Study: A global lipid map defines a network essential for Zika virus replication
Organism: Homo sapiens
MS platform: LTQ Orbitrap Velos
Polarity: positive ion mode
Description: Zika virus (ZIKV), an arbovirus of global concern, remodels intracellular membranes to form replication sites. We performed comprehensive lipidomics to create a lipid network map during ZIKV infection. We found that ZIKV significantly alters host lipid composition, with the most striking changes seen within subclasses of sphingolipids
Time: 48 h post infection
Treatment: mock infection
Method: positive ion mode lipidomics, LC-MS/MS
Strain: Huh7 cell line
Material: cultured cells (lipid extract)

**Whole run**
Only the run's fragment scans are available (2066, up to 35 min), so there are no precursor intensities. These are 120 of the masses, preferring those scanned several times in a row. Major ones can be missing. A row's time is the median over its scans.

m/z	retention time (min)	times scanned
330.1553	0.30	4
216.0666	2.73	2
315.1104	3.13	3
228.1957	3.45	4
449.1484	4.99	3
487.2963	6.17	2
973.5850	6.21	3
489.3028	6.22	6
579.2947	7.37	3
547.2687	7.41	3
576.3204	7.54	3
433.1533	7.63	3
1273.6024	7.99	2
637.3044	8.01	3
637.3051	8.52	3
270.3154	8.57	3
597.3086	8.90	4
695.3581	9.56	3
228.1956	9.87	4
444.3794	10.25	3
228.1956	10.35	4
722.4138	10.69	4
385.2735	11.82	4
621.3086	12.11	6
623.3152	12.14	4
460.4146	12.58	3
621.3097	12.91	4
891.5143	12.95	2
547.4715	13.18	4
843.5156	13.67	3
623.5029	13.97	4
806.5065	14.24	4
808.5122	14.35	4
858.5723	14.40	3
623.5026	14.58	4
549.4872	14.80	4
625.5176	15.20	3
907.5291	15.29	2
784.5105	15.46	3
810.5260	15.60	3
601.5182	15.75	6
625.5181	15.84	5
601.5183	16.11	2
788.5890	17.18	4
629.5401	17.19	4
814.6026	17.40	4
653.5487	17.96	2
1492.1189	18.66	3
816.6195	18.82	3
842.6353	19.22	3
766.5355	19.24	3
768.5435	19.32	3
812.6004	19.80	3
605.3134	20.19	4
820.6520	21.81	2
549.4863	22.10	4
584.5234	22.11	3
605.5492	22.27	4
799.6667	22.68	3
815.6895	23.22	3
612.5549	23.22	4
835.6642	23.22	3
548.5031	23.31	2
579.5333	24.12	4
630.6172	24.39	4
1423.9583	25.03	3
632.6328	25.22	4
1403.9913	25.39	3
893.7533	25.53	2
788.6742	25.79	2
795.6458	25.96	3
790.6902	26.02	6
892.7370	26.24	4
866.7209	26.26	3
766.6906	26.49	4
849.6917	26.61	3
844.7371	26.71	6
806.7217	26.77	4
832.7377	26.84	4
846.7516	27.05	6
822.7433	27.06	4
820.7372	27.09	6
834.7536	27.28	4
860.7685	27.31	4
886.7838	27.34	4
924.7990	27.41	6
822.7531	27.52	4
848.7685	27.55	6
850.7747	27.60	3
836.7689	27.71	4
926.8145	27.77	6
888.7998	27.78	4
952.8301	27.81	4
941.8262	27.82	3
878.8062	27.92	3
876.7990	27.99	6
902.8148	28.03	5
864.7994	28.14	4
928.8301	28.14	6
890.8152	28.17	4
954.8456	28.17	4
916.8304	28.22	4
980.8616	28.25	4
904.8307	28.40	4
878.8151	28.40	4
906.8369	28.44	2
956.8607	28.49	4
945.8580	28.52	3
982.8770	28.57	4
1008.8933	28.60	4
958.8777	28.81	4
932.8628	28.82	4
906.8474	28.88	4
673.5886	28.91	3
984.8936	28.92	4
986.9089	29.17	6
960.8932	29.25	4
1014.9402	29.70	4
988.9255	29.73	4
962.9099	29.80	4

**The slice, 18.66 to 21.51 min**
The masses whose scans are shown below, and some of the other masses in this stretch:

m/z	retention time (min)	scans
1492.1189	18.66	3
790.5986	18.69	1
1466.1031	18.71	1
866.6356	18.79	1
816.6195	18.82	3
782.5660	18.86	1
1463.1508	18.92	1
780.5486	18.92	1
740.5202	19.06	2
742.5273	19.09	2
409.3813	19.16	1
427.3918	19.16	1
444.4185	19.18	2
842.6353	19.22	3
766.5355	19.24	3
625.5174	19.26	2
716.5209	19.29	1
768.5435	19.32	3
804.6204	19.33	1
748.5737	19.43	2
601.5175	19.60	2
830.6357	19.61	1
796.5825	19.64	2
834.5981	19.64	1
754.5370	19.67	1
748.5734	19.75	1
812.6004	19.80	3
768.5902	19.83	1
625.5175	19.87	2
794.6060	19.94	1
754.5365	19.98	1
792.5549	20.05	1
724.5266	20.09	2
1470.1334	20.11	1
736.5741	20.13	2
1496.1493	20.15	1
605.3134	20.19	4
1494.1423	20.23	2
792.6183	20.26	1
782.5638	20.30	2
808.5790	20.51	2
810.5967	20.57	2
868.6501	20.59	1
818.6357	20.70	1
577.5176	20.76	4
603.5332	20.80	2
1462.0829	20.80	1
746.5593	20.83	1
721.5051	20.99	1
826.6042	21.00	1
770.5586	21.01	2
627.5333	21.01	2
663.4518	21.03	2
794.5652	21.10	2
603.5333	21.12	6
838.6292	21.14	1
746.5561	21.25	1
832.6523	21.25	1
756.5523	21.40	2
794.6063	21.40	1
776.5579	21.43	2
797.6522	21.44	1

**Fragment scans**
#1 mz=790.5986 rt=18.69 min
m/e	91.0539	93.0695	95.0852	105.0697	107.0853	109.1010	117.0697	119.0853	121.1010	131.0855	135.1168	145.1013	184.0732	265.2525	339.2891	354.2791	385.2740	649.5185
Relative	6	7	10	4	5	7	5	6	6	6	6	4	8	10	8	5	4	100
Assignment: Low-mass fragments fit 135.1168 C10H15+, 131.0855 C10H11+, 121.1010 C9H13+, 119.0853 C9H11+, 117.0697 C9H9+, 109.1010 C8H13+, 95.0852 C7H11+, 93.0695 C7H9+, 91.0539 C7H7+.

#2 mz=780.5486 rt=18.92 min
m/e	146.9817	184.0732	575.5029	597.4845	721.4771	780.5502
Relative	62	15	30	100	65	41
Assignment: C42H80NNaO8P+; most likely C42H80NO8P as [M+Na]+. No structure assigned. Confidence 0.83. Likely class: Glycerophospholipids.
Annotated peaks:
- 146.9817 C2H5NaO4P+
- 721.4771 C39H71NaO8P+
- 780.5502 C42H80NNaO8P+ precursor

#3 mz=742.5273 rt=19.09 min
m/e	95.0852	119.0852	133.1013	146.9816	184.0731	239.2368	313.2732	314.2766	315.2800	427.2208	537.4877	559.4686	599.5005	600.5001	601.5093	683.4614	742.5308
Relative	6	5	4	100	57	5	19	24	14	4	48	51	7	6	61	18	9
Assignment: Ion formula probably C41H75NO8P+. Confidence 0.88. Likely class: Glycerophospholipids. What was isolated is the M+2 isotope of that ion.

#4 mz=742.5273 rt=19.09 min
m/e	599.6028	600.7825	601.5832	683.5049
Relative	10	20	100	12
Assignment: Ion formula C41H75NO8P+; adduct and structure open. What was isolated is the M+2 isotope of that ion.

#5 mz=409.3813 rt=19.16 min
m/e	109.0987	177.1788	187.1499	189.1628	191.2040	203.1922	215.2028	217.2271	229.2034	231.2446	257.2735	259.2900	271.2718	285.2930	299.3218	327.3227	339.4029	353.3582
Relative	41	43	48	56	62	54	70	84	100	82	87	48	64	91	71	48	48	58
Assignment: Ion formula probably C30H49+. A better scan would help confirm this. Much of the strong signal is not assigned to this ion.

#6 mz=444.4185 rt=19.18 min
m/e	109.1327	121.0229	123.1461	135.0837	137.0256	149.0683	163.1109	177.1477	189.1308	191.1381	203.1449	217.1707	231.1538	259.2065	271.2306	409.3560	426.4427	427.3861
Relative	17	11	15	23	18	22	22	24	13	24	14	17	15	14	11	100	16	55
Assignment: Ion formula probably C30H54NO+. Much of the strong signal is not assigned to this ion.

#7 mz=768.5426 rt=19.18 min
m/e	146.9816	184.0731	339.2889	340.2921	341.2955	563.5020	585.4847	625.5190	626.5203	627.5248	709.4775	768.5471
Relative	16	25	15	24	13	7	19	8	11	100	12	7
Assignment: Ion formula probably C43H77NO8P+. Confidence 0.87. Likely class: Glycerophospholipids. What was isolated is the M+2 isotope of that ion.

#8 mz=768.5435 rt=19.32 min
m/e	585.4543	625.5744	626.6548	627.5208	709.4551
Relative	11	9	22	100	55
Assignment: Ion formula C43H77NO8P+; adduct and structure open. What was isolated is the M+2 isotope of that ion.

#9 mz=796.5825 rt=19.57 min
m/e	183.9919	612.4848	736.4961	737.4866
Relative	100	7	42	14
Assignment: Ion formula probably C45H83NO8P+. Confidence 0.84. Likely class: Glycerophospholipids. A better scan would help confirm this.
Annotated peaks:
- 183.9919 C7H5O4P+•

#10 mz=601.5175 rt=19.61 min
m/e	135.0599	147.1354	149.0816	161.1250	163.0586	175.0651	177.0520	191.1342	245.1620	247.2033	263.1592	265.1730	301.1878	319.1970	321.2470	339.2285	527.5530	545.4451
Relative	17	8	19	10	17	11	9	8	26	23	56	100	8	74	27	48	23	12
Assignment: Ion formula probably C39H69O4+. A better scan would help confirm this. Much of the strong signal is not assigned to this ion.

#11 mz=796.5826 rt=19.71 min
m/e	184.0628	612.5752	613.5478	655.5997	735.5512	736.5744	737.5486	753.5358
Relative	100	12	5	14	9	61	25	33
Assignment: Ion formula C45H83NO8P+; adduct and structure open. A better scan would help confirm this.

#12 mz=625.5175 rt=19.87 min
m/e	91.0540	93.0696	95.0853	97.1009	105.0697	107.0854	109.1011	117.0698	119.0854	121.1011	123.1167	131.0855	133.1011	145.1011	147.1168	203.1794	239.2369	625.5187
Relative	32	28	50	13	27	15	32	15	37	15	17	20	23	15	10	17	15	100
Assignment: C41H69O4+; most likely C41H70O5 as [M+H-H2O]+. No structure assigned. Confidence 0.97. Likely class: Glycerolipids.
Annotated peaks:
- 91.0540 C7H7+
- 93.0696 C7H9+
- 95.0853 C7H11+
- 97.1009 C7H13+
- 105.0697 C8H9+
- 107.0854 C8H11+
- 109.1011 C8H13+
- 117.0698 C9H9+
- 119.0854 C9H11+
- 121.1011 C9H13+
- 123.1167 C9H15+
- 131.0855 C10H11+
- 133.1011 C10H13+
- 145.1011 C11H13+
- 147.1168 C11H15+
- 203.1794 C15H23+
- 239.2369 C16H31O+
- 625.5187 C41H69O4+ precursor

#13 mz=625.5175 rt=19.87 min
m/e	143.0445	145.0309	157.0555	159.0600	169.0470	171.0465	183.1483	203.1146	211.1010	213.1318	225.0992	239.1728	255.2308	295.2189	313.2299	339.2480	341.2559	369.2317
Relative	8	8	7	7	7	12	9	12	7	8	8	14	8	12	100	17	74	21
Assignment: Ion formula C41H69O4+; adduct and structure open. A better scan would help confirm this. Much of the strong signal is not assigned to this ion.

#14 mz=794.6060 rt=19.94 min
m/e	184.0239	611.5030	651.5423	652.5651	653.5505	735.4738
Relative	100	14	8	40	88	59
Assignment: Ion formula probably C46H85NO7P+. A better scan would help confirm this.

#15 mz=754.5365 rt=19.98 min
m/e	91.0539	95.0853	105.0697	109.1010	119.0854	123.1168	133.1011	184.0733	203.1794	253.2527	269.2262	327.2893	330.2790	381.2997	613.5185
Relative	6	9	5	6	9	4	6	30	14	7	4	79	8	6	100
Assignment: Ion formula C42H77NO8P+; adduct and structure open. Confidence 1.00. Likely class: Glycerophospholipids.
Annotated peaks:
- 91.0539 C7H7+
- 95.0853 C7H11+
- 105.0697 C8H9+
- 109.1010 C8H13+
- 119.0854 C9H11+
- 123.1168 C9H15+
- 133.1011 C10H13+
- 184.0733 C5H15NO4P+
- 203.1794 C15H23+
- 253.2527 C17H33O+
- 269.2262 C20H29+
- 327.2893 C20H39O3+
- 330.2790 C22H36NO+
- 381.2997 C23H41O4+
- 613.5185 C40H69O4+

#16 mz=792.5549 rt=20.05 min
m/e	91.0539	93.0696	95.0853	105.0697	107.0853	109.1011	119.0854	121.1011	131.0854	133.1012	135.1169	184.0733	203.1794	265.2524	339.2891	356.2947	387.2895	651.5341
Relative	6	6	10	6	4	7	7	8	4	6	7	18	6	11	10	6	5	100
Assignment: Ion formula C45H79NO8P+; adduct and structure open. Confidence 1.00. Likely class: Glycerophospholipids.
Annotated peaks:
- 91.0539 C7H7+
- 93.0696 C7H9+
- 95.0853 C7H11+
- 105.0697 C8H9+
- 107.0853 C8H11+
- 109.1011 C8H13+
- 119.0854 C9H11+
- 121.1011 C9H13+
- 131.0854 C10H11+
- 133.1012 C10H13+
- 135.1169 C10H15+
- 184.0733 C5H15NO4P+
- 203.1794 C15H23+
- 265.2524 C18H33O+
- 339.2891 C21H39O3+
- 356.2947 C24H38NO+
- 387.2895 C25H39O3+
- 651.5341 C43H71O4+

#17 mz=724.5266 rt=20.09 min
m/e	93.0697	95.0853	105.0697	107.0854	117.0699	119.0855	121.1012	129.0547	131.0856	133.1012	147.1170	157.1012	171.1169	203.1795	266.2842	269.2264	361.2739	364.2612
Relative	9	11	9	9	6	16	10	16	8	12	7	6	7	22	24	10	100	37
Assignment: Ion formula C41H75NO7P+; adduct and structure open. Confidence 1.00. Likely class: Glycerophospholipids.
Annotated peaks:
- 93.0697 C7H9+
- 95.0853 C7H11+
- 105.0697 C8H9+
- 107.0854 C8H11+
- 117.0699 C9H9+
- 119.0855 C9H11+
- 121.1012 C9H13+
- 129.0547 C6H9O3+
- 131.0856 C10H11+
- 133.1012 C10H13+
- 147.1170 C11H15+
- 157.1012 C12H13+
- 171.1169 C13H15+
- 203.1795 C15H23+
- 266.2842 C18H36N+
- 269.2264 C20H29+
- 361.2739 C23H37O3+
- 364.2612 C18H39NO4P+

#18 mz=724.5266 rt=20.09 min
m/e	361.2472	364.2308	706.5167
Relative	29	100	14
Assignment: Ion formula C41H75NO7P+; adduct and structure open. Confidence 0.96. Likely class: Glycerophospholipids. A better scan would help confirm this.
Annotated peaks:
- 706.5167 C41H73NO6P+

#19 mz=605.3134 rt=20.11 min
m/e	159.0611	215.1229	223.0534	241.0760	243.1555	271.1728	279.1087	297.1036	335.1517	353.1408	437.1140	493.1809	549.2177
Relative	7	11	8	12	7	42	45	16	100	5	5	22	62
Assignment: Ion formula C33H51O6P2+; adduct and structure open. A better scan would help confirm this.

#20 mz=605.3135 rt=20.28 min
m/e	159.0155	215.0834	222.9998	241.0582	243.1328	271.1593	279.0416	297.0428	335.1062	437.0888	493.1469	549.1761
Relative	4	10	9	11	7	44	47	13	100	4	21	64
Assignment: Ion formula C33H51O6P2+; adduct and structure open. A better scan would help confirm this.

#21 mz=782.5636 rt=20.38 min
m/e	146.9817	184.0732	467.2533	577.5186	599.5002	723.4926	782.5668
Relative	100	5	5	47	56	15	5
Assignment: [M+Na]+ of PC 34:1, C42H82NO8P. Confidence 0.97.
Annotated peaks:
- 146.9817 C2H5NaO4P+
- 467.2533 C23H41NaO6P+
- 599.5002 C37H68NaO4+
- 723.4926 C39H73NaO8P+
- 782.5668 C42H82NNaO8P+ precursor

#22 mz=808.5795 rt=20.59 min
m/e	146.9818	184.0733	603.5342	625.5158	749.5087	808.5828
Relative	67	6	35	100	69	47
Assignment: Ion formula probably C44H84NNaO8P+. Confidence 0.64. Likely class: Glycerophospholipids.
Annotated peaks:
- 146.9818 C2H5NaO4P+
- 749.5087 C41H75NaO8P+
- 808.5828 C44H84NNaO8P+ precursor

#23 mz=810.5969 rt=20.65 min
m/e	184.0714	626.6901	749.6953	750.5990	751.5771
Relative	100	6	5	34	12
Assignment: Ion formula probably C46H85NO8P+.

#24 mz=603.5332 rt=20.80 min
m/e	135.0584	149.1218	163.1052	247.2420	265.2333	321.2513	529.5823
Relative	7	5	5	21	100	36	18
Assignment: Ion formula probably C39H71O4+. Much of the strong signal is not assigned to this ion.

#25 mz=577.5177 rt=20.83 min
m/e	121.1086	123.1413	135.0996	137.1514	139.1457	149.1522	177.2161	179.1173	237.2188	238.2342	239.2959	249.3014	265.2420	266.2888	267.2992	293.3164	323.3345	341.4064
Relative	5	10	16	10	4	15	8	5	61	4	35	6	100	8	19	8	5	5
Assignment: Ion formula C37H69O4+; adduct and structure open. A better scan would help confirm this.

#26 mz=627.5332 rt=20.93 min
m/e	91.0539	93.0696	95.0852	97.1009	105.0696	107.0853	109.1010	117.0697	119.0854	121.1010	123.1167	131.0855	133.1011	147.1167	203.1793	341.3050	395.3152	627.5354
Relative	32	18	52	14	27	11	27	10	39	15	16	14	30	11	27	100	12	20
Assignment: C41H71O4+; most likely C41H72O5 as [M+H-H2O]+. No structure assigned. Confidence 0.95. Likely class: Glycerolipids.
Annotated peaks:
- 91.0539 C7H7+
- 93.0696 C7H9+
- 95.0852 C7H11+
- 97.1009 C7H13+
- 105.0696 C8H9+
- 107.0853 C8H11+
- 109.1010 C8H13+
- 117.0697 C9H9+
- 119.0854 C9H11+
- 121.1010 C9H13+
- 123.1167 C9H15+
- 131.0855 C10H11+
- 133.1011 C10H13+
- 147.1167 C11H15+
- 203.1793 C15H23+
- 341.3050 C21H41O3+
- 395.3152 C24H43O4+
- 627.5354 C41H71O4+ precursor

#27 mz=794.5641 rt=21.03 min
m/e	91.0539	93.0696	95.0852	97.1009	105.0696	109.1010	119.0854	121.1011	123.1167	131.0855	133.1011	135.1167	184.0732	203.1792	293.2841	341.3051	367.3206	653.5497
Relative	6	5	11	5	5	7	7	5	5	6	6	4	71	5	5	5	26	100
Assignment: Ion formula C45H81NO8P+; adduct and structure open. Confidence 1.00. Likely class: Glycerophospholipids.
Annotated peaks:
- 91.0539 C7H7+
- 93.0696 C7H9+
- 95.0852 C7H11+
- 97.1009 C7H13+
- 105.0696 C8H9+
- 109.1010 C8H13+
- 119.0854 C9H11+
- 121.1011 C9H13+
- 123.1167 C9H15+
- 131.0855 C10H11+
- 133.1011 C10H13+
- 135.1167 C10H15+
- 184.0732 C5H15NO4P+
- 203.1792 C15H23+
- 293.2841 C20H37O+
- 341.3051 C21H41O3+
- 367.3206 C23H43O3+
- 653.5497 C43H73O4+

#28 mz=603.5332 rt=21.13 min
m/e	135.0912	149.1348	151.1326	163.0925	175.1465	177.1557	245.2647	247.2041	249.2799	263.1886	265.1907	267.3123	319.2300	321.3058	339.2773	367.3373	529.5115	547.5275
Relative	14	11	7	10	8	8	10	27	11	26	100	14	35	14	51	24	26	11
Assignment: Ion formula probably C39H71O4+. A better scan would help confirm this. Much of the strong signal is not assigned to this ion.

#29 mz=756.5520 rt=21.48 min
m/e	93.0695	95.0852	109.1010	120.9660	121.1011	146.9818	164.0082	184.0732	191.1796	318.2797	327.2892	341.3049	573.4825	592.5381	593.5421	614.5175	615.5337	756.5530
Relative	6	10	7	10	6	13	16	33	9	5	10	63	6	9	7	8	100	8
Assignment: Ion formula C42H79NO8P+; adduct and structure open. Confidence 1.00. Likely class: Glycerophospholipids.
Annotated peaks:
- 93.0695 C7H9+
- 95.0852 C7H11+
- 109.1010 C8H13+
- 121.1011 C9H13+
- 184.0732 C5H15NO4P+
- 191.1796 C14H23+
- 318.2797 C21H36NO+
- 327.2892 C20H39O3+
- 341.3049 C21H41O3+
- 615.5337 C40H71O4+
- 756.5530 C42H79NO8P+ precursor

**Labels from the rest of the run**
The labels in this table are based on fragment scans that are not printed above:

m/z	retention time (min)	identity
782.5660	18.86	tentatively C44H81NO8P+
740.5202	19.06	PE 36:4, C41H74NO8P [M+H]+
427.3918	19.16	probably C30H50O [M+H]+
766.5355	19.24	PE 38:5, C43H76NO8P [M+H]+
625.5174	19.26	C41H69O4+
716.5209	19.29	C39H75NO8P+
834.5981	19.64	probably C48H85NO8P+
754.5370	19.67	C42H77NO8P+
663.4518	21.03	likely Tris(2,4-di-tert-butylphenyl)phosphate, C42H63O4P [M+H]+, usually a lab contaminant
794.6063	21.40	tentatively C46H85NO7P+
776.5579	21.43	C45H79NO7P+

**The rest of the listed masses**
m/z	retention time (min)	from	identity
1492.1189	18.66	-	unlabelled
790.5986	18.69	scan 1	unlabelled
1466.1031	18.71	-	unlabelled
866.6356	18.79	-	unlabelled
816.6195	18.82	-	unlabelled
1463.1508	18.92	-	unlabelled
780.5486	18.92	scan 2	probably C42H80NO8P [M+Na]+
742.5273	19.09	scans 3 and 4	perhaps an isotope peak of C41H75NO8P+
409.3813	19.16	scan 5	tentatively C30H49+ (the spectrum may be mixed)
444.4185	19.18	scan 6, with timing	probably [M+NH4]+ of the molecule that gives 427.3918 (C30H50O)
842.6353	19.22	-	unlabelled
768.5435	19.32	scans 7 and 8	perhaps an isotope peak of C43H77NO8P+
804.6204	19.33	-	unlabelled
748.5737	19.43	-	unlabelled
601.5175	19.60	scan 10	tentatively C39H69O4+ (the spectrum may be mixed)
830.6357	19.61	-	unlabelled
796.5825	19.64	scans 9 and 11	tentatively C45H83NO8P+
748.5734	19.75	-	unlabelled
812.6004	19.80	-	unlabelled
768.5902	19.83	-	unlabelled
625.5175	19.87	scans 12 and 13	probably C41H70O5 [M+H-H2O]+
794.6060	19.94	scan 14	tentatively C46H85NO7P+
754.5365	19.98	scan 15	C42H77NO8P+
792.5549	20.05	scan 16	C45H79NO8P+
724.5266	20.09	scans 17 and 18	C41H75NO7P+
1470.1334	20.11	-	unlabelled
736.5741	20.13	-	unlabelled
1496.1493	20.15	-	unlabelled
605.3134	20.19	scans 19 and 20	probably C33H51O6P2+
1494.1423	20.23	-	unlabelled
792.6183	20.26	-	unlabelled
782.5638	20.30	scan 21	PC 34:1, C42H82NO8P [M+Na]+
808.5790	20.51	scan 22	tentatively C44H84NNaO8P+
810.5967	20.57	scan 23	tentatively C46H85NO8P+
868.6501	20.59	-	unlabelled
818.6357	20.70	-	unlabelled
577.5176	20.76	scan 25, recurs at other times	probably C37H69O4+ (perhaps background, or a peak's tail)
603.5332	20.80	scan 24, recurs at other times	tentatively C39H71O4+ (the spectrum may be mixed) (perhaps background, or a peak's tail)
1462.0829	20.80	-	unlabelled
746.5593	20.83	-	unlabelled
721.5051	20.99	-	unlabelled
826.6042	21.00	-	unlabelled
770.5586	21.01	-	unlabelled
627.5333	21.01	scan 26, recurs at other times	probably C41H72O5 [M+H-H2O]+ (perhaps background, or a peak's tail)
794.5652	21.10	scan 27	C45H81NO8P+
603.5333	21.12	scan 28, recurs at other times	tentatively C39H71O4+ (the spectrum may be mixed) (perhaps background, or a peak's tail)
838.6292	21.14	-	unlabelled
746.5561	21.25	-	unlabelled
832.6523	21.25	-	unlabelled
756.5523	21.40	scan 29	C42H79NO8P+
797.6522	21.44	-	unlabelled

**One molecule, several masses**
- At 19.16 min, 2 masses probably come from one molecule, C30H50O: 427.3918 [M+H]+ and 444.4185 [M+NH4]+.